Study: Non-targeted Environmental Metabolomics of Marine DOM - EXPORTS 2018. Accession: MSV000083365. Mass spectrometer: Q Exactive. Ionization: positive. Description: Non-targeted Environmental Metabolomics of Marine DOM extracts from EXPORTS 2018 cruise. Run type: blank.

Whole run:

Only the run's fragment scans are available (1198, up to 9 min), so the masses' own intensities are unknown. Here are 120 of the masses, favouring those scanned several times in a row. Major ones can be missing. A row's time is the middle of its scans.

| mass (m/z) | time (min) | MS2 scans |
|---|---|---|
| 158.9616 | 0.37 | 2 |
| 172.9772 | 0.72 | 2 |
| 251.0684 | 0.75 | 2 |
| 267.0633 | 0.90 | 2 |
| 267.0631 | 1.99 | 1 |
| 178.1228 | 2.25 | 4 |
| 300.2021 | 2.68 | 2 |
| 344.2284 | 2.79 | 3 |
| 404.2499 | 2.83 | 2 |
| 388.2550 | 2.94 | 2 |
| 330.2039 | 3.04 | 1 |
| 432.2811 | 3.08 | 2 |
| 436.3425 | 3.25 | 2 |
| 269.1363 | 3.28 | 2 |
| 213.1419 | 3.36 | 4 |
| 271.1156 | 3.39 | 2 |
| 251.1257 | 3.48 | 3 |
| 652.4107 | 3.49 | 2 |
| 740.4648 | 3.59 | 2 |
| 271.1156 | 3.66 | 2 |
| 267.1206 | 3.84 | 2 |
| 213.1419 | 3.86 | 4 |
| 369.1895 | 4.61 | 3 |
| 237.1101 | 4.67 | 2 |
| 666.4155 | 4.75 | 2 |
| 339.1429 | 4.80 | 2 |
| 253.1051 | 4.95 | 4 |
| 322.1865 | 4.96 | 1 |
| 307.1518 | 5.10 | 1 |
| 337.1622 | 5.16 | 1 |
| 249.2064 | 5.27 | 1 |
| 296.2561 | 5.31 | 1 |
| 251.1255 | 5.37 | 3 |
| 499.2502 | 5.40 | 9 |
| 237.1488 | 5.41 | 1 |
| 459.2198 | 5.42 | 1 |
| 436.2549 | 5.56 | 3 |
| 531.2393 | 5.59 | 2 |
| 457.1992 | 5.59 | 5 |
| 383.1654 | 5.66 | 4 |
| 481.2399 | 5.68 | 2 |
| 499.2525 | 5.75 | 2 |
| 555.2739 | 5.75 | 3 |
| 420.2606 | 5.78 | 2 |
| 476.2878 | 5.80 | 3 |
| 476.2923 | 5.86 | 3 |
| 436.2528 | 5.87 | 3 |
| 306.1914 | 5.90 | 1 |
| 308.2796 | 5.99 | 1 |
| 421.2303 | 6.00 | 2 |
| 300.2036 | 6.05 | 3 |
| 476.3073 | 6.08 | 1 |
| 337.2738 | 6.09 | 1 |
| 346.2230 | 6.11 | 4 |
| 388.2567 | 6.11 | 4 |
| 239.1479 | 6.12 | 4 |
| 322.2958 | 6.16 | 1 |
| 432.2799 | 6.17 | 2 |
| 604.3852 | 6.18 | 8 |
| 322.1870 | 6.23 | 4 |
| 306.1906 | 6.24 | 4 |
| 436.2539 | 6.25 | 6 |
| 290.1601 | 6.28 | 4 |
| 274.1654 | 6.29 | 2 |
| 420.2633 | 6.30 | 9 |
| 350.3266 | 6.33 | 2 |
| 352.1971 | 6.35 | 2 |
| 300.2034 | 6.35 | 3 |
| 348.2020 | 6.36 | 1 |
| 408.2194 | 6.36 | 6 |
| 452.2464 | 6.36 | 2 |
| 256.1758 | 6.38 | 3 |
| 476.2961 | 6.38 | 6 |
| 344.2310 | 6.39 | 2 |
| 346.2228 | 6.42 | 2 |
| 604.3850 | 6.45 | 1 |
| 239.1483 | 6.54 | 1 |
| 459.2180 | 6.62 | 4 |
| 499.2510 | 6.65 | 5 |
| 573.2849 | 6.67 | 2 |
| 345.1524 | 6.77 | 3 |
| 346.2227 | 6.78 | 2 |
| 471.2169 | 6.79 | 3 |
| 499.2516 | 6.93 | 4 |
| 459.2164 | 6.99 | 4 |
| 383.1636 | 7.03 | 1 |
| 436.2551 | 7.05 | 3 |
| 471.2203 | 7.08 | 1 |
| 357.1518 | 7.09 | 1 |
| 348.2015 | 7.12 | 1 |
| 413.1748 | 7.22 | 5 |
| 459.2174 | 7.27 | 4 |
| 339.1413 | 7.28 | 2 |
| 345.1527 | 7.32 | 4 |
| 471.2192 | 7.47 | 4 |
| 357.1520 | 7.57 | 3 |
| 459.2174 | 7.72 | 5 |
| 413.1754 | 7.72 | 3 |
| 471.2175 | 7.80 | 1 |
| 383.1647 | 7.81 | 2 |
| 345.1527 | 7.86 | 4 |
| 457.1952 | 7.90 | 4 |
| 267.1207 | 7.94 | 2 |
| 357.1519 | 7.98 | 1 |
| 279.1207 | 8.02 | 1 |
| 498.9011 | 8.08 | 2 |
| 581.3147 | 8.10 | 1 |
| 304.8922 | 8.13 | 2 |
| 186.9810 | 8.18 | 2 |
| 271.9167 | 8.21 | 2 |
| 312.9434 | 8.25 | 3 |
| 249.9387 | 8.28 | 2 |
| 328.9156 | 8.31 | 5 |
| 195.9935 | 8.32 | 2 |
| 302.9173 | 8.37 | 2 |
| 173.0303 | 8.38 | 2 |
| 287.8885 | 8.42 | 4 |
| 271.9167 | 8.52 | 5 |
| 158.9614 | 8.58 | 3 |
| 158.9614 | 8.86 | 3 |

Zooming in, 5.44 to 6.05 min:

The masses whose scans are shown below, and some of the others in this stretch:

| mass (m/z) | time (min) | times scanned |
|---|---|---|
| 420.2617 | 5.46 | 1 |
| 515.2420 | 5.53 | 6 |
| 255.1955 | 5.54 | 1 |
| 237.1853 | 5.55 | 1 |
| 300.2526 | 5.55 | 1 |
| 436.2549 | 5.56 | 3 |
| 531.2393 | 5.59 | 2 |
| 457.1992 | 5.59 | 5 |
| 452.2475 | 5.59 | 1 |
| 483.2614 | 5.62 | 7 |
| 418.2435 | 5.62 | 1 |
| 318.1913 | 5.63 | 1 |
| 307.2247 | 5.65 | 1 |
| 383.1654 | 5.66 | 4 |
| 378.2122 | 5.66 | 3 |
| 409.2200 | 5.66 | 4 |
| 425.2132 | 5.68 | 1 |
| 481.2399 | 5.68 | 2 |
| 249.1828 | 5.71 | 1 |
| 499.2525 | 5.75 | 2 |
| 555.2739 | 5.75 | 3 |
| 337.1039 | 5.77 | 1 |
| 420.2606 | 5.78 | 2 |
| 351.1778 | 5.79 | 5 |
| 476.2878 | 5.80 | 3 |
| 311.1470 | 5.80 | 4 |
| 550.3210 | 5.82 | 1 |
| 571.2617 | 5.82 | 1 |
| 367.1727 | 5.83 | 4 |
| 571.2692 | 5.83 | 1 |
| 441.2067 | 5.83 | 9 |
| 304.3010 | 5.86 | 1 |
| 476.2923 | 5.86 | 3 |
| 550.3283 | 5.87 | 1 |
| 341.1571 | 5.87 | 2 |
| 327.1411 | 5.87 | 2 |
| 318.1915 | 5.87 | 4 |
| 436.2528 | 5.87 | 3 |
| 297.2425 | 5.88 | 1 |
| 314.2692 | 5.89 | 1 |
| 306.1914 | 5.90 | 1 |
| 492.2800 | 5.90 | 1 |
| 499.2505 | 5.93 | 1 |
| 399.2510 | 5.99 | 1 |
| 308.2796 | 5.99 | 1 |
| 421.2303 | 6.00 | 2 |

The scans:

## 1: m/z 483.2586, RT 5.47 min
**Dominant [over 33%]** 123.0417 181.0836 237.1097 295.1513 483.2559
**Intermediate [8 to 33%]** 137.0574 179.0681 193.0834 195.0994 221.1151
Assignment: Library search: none. Formula: undetermined.

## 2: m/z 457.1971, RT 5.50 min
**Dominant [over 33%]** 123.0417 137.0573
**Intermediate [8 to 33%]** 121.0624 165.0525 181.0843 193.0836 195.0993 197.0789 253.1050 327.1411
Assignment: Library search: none. Formula: undetermined.

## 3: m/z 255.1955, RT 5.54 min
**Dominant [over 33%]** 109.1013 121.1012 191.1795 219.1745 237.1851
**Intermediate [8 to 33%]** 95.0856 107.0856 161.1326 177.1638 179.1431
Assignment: Ion formula C15H27O3+; adduct and structure open. Estimated probability 1.00.
Peaks:
  237.1851 C15H25O2+ (loss of H2O)
  219.1745 C15H23O+ (loss of 2 H2O)
  191.1795 C14H23+ (loss of CH2O2 + H2O)
  179.1431 C12H19O+ (loss of C3H8O2)
  177.1638 C13H21+ (loss of C2H6O3)
  161.1326 C12H17+
  121.1012 C9H13+
  109.1013 C8H13+
  107.0856 C8H11+
  95.0856 C7H11+

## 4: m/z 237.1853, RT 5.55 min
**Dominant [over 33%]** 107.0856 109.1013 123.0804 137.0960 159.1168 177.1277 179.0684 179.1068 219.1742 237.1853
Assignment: Ion formula C15H25O2+; adduct and structure open. Estimated probability 1.00.
Peaks:
  237.1853 precursor
  219.1742 C15H23O+ (loss of H2O)
  179.1068 C11H15O2+ (loss of C4H10)
  177.1277 C12H17O+ (loss of C3H8O)
  159.1168 C12H15+
  137.0960 C9H13O+
  109.1013 C8H13+
  107.0856 C8H11+

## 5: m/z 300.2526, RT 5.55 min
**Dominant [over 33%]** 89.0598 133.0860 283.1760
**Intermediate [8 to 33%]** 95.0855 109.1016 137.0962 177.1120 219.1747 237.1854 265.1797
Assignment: Best ion formula, uncertain: C17H34NO3+. Estimated probability 0.51.
Peaks:
  237.1854 C15H25O2+
  219.1747 C15H23O+
  137.0962 C9H13O+
  109.1016 C8H13+
  95.0855 C7H11+

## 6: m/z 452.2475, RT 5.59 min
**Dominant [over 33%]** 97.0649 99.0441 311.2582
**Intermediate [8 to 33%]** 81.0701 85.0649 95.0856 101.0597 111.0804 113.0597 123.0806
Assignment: Best ion formula, uncertain: C20H38NO10+. Another ion of the same compound would help confirm this. Estimated probability 0.52.
Peaks:
  311.2582 C19H35O3+
  113.0597 C6H9O2+
  111.0804 C7H11O+
  101.0597 C5H9O2+
  99.0441 C5H7O2+
  97.0649 C6H9O+
  95.0856 C7H11+
  85.0649 C5H9O+
  81.0701 C6H9+

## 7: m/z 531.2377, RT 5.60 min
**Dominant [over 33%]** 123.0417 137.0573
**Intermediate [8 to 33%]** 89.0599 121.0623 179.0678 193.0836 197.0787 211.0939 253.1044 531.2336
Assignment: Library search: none. Ranked ion formulas (unconfirmed): C27H40NaO7S+, score 0.11. By mass alone: 89.0599 C4H9O2+.

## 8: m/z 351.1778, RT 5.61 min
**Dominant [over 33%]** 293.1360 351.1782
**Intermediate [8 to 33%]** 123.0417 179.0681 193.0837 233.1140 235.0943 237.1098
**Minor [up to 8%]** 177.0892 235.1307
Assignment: Likely formula C17H28O6 ([M+Na]+, ion C17H28NaO6+). Estimated probability 0.85.
Peaks:
  351.1782 precursor
  293.1360 C14H22NaO5+ (loss of C3H6O)
  237.1098 C11H18NaO4+
  235.1307 C12H20NaO3+
  235.0943 C11H16NaO4+
  193.0837 C9H14NaO3+
  179.0681 C8H12NaO3+
  177.0892 C9H14NaO2+

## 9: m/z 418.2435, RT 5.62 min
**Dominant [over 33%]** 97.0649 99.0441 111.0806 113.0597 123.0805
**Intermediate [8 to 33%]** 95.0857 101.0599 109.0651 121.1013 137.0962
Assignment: Best ion formula, uncertain: C20H36NO8+. Estimated probability 0.77.
Peaks:
  137.0962 C9H13O+
  121.1013 C9H13+
  113.0597 C6H9O2+
  111.0806 C7H11O+
  109.0651 C7H9O+
  101.0599 C5H9O2+
  99.0441 C5H7O2+
  97.0649 C6H9O+
  95.0857 C7H11+

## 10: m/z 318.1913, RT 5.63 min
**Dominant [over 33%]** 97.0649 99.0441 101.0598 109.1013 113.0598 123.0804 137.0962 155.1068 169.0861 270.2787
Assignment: Ion formula C15H28NO6+; adduct and structure open. Estimated probability 0.97.
Peaks:
  169.0861 C9H13O3+
  155.1068 C9H15O2+
  137.0962 C9H13O+
  113.0598 C6H9O2+
  109.1013 C8H13+
  101.0598 C5H9O2+
  99.0441 C5H7O2+
  97.0649 C6H9O+

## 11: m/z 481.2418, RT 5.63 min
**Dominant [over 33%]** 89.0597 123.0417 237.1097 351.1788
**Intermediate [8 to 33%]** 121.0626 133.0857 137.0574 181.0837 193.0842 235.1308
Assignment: Likely formula C23H38O9 ([M+Na]+, ion C23H38NaO9+). Estimated probability 0.77.
Peaks:
  351.1788 C17H28NaO6+
  237.1097 C11H18NaO4+
  235.1308 C12H20NaO3+
  193.0842 C9H14NaO3+
  181.0837 C8H14NaO3+
  133.0857 C6H13O3+
  121.0626 C6H10NaO+
  89.0597 C4H9O2+

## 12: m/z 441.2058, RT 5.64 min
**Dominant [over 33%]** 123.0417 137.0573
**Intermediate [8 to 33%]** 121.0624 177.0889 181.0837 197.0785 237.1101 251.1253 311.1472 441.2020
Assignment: Reads as magnesium adduct ion (MgC17H34N2O8Na+). Estimated probability 0.56.

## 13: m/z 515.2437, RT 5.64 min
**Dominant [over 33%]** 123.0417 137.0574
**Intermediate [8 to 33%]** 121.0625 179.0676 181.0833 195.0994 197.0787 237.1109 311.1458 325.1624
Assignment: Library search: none. Formula: undetermined.

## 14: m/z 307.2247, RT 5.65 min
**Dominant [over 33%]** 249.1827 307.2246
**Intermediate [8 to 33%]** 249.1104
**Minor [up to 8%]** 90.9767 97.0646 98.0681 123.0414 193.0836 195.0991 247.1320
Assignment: Best ion formula, uncertain: C17H32NaO3+. Estimated probability 0.56.
Peaks:
  307.2246 precursor
  249.1827 C14H26NaO2+ (loss of C3H6O)

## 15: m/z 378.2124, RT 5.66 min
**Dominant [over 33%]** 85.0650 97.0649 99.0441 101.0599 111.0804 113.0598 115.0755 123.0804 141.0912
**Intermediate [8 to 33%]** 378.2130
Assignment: Best ion formula, uncertain: C17H32NO8+. Estimated probability 0.87.
Peaks:
  378.2130 precursor
  141.0912 C8H13O2+
  115.0755 C6H11O2+
  113.0598 C6H9O2+
  111.0804 C7H11O+
  101.0599 C5H9O2+
  99.0441 C5H7O2+
  97.0649 C6H9O+
  85.0650 C5H9O+
Candidates for C17H28O8 [M+NH4]+, with the chance of each:
  C(OCC(COCC1CO1)(COCC1CO1)COCC1CO1)C1CO1: 10%
  something else: 90%

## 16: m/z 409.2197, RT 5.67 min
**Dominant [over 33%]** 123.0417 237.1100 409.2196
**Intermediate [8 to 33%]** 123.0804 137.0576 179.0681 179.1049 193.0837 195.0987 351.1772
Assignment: Likely formula C20H34O7 ([M+Na]+, ion C20H34NaO7+). Estimated probability 0.87.
Peaks:
  409.2196 precursor
  351.1772 C17H28NaO6+ (loss of C3H6O)
  237.1100 C11H18NaO4+
  195.0987 C9H16NaO3+
  193.0837 C9H14NaO3+
  179.1049 C9H16NaO2+
  179.0681 C8H12NaO3+

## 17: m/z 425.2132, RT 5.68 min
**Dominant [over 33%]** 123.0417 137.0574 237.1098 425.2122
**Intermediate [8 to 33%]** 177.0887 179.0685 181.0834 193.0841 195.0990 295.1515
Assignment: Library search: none. Formula: undetermined.

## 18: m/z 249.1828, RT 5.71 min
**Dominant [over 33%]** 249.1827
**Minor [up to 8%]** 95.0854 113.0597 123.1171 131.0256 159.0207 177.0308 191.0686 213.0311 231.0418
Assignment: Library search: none. Formula: undetermined. By mass alone: 123.1171 C9H15+, 113.0597 C6H9O2+, 95.0854 C7H11+.

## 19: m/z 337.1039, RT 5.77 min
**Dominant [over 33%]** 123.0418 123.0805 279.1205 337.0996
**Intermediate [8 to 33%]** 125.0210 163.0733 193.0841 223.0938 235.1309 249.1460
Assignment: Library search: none. Formula: undetermined.

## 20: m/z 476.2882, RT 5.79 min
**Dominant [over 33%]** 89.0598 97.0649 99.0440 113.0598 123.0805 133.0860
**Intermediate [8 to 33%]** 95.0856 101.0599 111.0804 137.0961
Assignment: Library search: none. Formula: undetermined. By mass alone: 137.0961 C9H13O+, 133.0860 C6H13O3+, 113.0598 C6H9O2+, 111.0804 C7H11O+, 101.0599 C5H9O2+, 99.0440 C5H7O2+, 97.0649 C6H9O+, 95.0856 C7H11+, 89.0598 C4H9O2+. Possible markers: 133.0860 (polyethylene glycol unit), 89.0598 (polyethylene glycol unit).

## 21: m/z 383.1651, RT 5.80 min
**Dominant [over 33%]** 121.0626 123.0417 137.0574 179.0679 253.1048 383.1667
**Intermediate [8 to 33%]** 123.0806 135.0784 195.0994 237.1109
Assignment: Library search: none. Formula: undetermined.

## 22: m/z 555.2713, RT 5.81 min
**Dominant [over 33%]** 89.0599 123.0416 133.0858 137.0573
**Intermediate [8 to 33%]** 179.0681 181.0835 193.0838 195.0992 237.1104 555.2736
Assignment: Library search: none. Formula: undetermined. By mass alone: 133.0858 C6H13O3+, 89.0599 C4H9O2+. Possible markers: 133.0858 (polyethylene glycol unit), 89.0599 (polyethylene glycol unit).

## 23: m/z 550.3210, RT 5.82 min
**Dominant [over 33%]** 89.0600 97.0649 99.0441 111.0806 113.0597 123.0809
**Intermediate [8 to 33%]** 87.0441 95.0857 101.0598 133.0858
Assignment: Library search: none. Ranked ion formulas (unconfirmed): C26H48NO11+, score 0.27. By mass alone: 133.0858 C6H13O3+, 113.0597 C6H9O2+, 111.0806 C7H11O+, 101.0598 C5H9O2+, 99.0441 C5H7O2+, 97.0649 C6H9O+, 95.0857 C7H11+, 89.0600 C4H9O2+, 87.0441 C4H7O2+. Possible markers: 133.0858 (polyethylene glycol unit), 89.0600 (polyethylene glycol unit).

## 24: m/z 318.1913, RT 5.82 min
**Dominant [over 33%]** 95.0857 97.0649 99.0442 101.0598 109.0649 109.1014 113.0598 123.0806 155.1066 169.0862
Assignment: Ion formula C15H28NO6+; adduct and structure open. Estimated probability 0.94.
Peaks:
  169.0862 C9H13O3+
  155.1066 C9H15O2+
  113.0598 C6H9O2+
  109.1014 C8H13+
  109.0649 C7H9O+
  101.0598 C5H9O2+
  99.0442 C5H7O2+
  97.0649 C6H9O+
  95.0857 C7H11+

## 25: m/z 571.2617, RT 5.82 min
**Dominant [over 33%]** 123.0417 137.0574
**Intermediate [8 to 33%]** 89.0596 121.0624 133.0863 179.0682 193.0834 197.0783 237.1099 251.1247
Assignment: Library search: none. Formula: undetermined. By mass alone: 133.0863 C6H13O3+, 89.0596 C4H9O2+. Possible markers: 89.0596 (polyethylene glycol unit).

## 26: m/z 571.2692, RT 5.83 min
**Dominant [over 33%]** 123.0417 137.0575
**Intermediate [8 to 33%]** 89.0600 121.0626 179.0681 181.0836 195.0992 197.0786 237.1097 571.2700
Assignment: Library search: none. Formula: undetermined. By mass alone: 89.0600 C4H9O2+. Possible markers: 89.0600 (polyethylene glycol unit).

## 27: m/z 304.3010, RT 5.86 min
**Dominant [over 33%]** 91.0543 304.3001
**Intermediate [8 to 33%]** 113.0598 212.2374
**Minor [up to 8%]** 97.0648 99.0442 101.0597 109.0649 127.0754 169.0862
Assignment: Tentatively Benzododecinium, CCCCCCCCCCCC[N+](C)(C)Cc1ccccc1 or a related isomer (C21H38N, [M]+). This scan alone may not settle the call. Estimated probability 0.54.
Peaks:
  304.3001 precursor
  212.2374 C14H30N+ (loss of C7H8)
  91.0543 C7H7+

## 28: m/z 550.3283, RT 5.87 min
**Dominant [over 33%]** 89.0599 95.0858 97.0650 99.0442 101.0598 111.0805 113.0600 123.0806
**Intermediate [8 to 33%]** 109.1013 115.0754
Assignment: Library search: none. Formula: undetermined. By mass alone: 115.0754 C6H11O2+, 113.0600 C6H9O2+, 111.0805 C7H11O+, 109.1013 C8H13+, 101.0598 C5H9O2+, 99.0442 C5H7O2+, 97.0650 C6H9O+, 95.0858 C7H11+, 89.0599 C4H9O2+. Possible markers: 89.0599 (polyethylene glycol unit).

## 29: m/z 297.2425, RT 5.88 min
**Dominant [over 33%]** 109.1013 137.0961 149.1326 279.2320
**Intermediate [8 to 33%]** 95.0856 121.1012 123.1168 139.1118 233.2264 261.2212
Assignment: Ion formula C18H33O3+; adduct and structure open. Estimated probability 1.00.
Peaks:
  279.2320 C18H31O2+ (loss of H2O)
  261.2212 C18H29O+ (loss of 2 H2O)
  233.2264 C17H29+ (loss of CH2O2 + H2O)
  149.1326 C11H17+
  139.1118 C9H15O+
  137.0961 C9H13O+
  123.1168 C9H15+
  121.1012 C9H13+
  109.1013 C8H13+
  95.0856 C7H11+

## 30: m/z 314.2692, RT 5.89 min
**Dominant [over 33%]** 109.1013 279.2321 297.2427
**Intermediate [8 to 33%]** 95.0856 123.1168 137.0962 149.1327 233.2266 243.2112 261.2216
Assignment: Ion formula C18H36NO3+; adduct and structure open. Estimated probability 1.00.
Peaks:
  297.2427 C18H33O3+ (loss of NH3)
  279.2321 C18H31O2+ (loss of H2O + NH3)
  261.2216 C18H29O+ (loss of 2 H2O + NH3)
  243.2112 C18H27+
  233.2266 C17H29+
  149.1327 C11H17+
  137.0962 C9H13O+
  123.1168 C9H15+
  109.1013 C8H13+
  95.0856 C7H11+

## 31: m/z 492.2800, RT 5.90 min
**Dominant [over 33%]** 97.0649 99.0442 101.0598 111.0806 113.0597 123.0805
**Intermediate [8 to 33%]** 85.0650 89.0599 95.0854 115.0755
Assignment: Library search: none. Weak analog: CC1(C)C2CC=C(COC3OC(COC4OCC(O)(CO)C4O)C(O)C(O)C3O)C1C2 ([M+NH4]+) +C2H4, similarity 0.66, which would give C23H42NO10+. Ranked ion formulas (unconfirmed): C23H42NO10+, score 0.81. If right, neutral C23H38O10, [M+NH4]+. Under C23H42NO10+: peaks explained: 115.0755 C6H11O2+, 113.0597 C6H9O2+, 111.0806 C7H11O+, 101.0598 C5H9O2+, 99.0442 C5H7O2+, 97.0649 C6H9O+, 95.0854 C7H11+, 89.0599 C4H9O2+, 85.0650 C5H9O+.

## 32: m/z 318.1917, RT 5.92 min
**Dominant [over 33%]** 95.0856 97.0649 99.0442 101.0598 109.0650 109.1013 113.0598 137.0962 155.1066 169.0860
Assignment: Ion formula C15H28NO6+; adduct and structure open. Estimated probability 0.94.
Peaks:
  169.0860 C9H13O3+
  155.1066 C9H15O2+
  137.0962 C9H13O+
  113.0598 C6H9O2+
  109.1013 C8H13+
  109.0650 C7H9O+
  101.0598 C5H9O2+
  99.0442 C5H7O2+
  97.0649 C6H9O+
  95.0856 C7H11+

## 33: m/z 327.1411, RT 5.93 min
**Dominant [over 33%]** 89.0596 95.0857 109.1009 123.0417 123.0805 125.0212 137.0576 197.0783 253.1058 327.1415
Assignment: Best ion formula, uncertain: C14H24NaO7+. This scan alone may not settle the call. Estimated probability 0.73.
Peaks:
  327.1415 precursor
  253.1058 C11H18NaO5+ (loss of C3H6O2)
  197.0783 C8H14NaO4+
  125.0212 C4H6NaO3+
  109.1009 C8H13+
  95.0857 C7H11+
  89.0596 C4H9O2+

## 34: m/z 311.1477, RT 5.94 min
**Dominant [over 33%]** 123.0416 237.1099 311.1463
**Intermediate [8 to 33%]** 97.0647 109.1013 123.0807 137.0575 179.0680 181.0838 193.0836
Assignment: Likely formula C14H24O6 ([M+Na]+, ion C14H24NaO6+). Estimated probability 0.84.
Peaks:
  311.1463 precursor
  237.1099 C11H18NaO4+ (loss of C3H6O2)
  193.0836 C9H14NaO3+
  181.0838 C8H14NaO3+
  179.0680 C8H12NaO3+
  109.1013 C8H13+
  97.0647 C6H9O+

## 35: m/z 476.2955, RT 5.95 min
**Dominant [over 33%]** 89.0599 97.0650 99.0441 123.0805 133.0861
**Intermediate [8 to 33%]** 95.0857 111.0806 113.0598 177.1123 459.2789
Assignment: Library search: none. Formula: undetermined. By mass alone: 133.0861 C6H13O3+, 113.0598 C6H9O2+, 111.0806 C7H11O+, 99.0441 C5H7O2+, 97.0650 C6H9O+, 95.0857 C7H11+, 89.0599 C4H9O2+. Possible markers: 133.0861 (polyethylene glycol unit), 89.0599 (polyethylene glycol unit).

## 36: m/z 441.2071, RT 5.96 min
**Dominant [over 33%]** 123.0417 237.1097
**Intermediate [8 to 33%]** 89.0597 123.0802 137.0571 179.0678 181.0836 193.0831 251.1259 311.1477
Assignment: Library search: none. Formula: undetermined. By mass alone: 89.0597 C4H9O2+. Possible markers: 89.0597 (polyethylene glycol unit).

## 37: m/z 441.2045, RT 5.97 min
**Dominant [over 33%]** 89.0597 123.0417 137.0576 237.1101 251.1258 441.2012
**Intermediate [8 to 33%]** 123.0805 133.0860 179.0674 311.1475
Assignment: Reads as magnesium adduct ion (MgC17H34N2O8Na+). Estimated probability 0.56.

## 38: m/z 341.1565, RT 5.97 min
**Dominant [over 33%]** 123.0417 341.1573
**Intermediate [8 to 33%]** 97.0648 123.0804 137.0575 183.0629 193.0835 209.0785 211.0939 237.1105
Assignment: Likely formula C15H26O7 ([M+Na]+, ion C15H26NaO7+). Estimated probability 0.77.
Peaks:
  341.1573 precursor
  237.1105 C11H18NaO4+
  211.0939 C9H16NaO4+
  209.0785 C9H14NaO4+
  193.0835 C9H14NaO3+
  183.0629 C7H12NaO4+
  97.0648 C6H9O+

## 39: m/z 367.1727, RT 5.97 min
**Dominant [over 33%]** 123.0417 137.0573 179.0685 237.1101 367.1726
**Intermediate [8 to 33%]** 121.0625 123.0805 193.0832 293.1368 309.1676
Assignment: Likely formula C17H28O7 ([M+Na]+, ion C17H28NaO7+). Estimated probability 0.82.
Peaks:
  367.1726 precursor
  309.1676 C15H26NaO5+ (loss of C2H2O2)
  293.1368 C14H22NaO5+ (loss of C3H6O2)
  237.1101 C11H18NaO4+
  193.0832 C9H14NaO3+
  179.0685 C8H12NaO3+
  121.0625 C6H10NaO+

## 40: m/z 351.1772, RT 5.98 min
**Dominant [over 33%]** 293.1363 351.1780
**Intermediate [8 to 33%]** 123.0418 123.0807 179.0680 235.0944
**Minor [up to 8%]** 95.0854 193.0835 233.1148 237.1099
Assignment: Likely formula C17H28O6 ([M+Na]+, ion C17H28NaO6+). Estimated probability 0.84.
Peaks:
  351.1780 precursor
  293.1363 C14H22NaO5+ (loss of C3H6O)
  237.1099 C11H18NaO4+
  235.0944 C11H16NaO4+
  233.1148 C12H18NaO3+
  193.0835 C9H14NaO3+
  179.0680 C8H12NaO3+
  95.0854 C7H11+

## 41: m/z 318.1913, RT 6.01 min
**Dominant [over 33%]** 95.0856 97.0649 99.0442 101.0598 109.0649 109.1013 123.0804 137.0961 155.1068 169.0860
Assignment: Ion formula C15H28NO6+; adduct and structure open. Estimated probability 0.94.
Peaks:
  169.0860 C9H13O3+
  155.1068 C9H15O2+
  137.0961 C9H13O+
  109.1013 C8H13+
  109.0649 C7H9O+
  101.0598 C5H9O2+
  99.0442 C5H7O2+
  97.0649 C6H9O+
  95.0856 C7H11+

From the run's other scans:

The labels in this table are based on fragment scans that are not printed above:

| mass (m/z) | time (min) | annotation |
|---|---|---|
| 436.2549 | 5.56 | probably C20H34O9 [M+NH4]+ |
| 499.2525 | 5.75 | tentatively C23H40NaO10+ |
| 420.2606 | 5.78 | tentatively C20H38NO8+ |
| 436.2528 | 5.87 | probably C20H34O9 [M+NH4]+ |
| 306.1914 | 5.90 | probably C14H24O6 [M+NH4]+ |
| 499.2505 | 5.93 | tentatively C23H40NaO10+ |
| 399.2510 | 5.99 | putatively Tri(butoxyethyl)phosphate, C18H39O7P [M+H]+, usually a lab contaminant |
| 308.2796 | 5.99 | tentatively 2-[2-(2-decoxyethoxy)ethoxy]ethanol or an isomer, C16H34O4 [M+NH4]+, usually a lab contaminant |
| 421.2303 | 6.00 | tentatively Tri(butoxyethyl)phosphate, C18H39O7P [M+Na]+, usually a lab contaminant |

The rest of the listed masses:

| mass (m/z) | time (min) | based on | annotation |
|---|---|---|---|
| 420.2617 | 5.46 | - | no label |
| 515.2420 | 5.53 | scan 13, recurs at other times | no label (perhaps background, or a peak's tail) |
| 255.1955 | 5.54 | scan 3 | C15H27O3+ |
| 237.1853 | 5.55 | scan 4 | C15H25O2+ |
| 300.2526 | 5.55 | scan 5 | tentatively C17H34NO3+ |
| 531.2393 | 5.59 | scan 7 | no label |
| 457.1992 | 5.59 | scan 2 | no label |
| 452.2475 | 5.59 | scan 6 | tentatively C20H38NO10+ |
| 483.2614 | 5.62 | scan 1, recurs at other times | no label (perhaps background, or a peak's tail) |
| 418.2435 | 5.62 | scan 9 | tentatively C20H36NO8+ |
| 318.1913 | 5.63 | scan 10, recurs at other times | C15H28NO6+ (perhaps background, or a peak's tail) |
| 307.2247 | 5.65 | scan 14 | tentatively C17H32NaO3+ |
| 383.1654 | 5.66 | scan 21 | no label |
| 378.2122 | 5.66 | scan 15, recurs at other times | tentatively C17H32NO8+ (perhaps background, or a peak's tail) |
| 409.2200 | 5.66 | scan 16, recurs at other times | probably C20H34O7 [M+Na]+ (perhaps background, or a peak's tail) |
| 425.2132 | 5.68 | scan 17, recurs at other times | no label (perhaps background, or a peak's tail) |
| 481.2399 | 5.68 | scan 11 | probably C23H38O9 [M+Na]+ |
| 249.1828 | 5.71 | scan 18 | no label |
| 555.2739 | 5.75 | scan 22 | no label |
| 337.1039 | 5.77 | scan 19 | no label |
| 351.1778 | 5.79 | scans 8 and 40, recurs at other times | probably C17H28O6 [M+Na]+ (perhaps background, or a peak's tail) |
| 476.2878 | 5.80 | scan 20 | no label |
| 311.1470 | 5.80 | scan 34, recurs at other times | probably C14H24O6 [M+Na]+ (perhaps background, or a peak's tail) |
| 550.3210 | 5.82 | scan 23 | no label |
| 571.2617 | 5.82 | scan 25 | no label |
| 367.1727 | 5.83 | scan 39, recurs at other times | probably C17H28O7 [M+Na]+ (perhaps background, or a peak's tail) |
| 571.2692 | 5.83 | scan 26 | no label |
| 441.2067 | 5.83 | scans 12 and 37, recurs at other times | probably a magnesium adduct ion (perhaps background, or a peak's tail) |
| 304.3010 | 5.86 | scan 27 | tentatively Benzododecinium or an isomer, C21H38N [M]+, usually a lab contaminant |
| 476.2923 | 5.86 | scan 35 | no label |
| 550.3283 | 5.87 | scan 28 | no label |
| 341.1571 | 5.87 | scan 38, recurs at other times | probably C15H26O7 [M+Na]+ (perhaps background, or a peak's tail) |
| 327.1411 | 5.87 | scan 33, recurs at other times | tentatively C14H24NaO7+ (perhaps background, or a peak's tail) |
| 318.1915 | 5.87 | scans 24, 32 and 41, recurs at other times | C15H28NO6+ (perhaps background, or a peak's tail) |
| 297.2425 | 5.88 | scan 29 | C18H33O3+ |
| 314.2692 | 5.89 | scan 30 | C18H36NO3+ |
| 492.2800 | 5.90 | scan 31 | no label |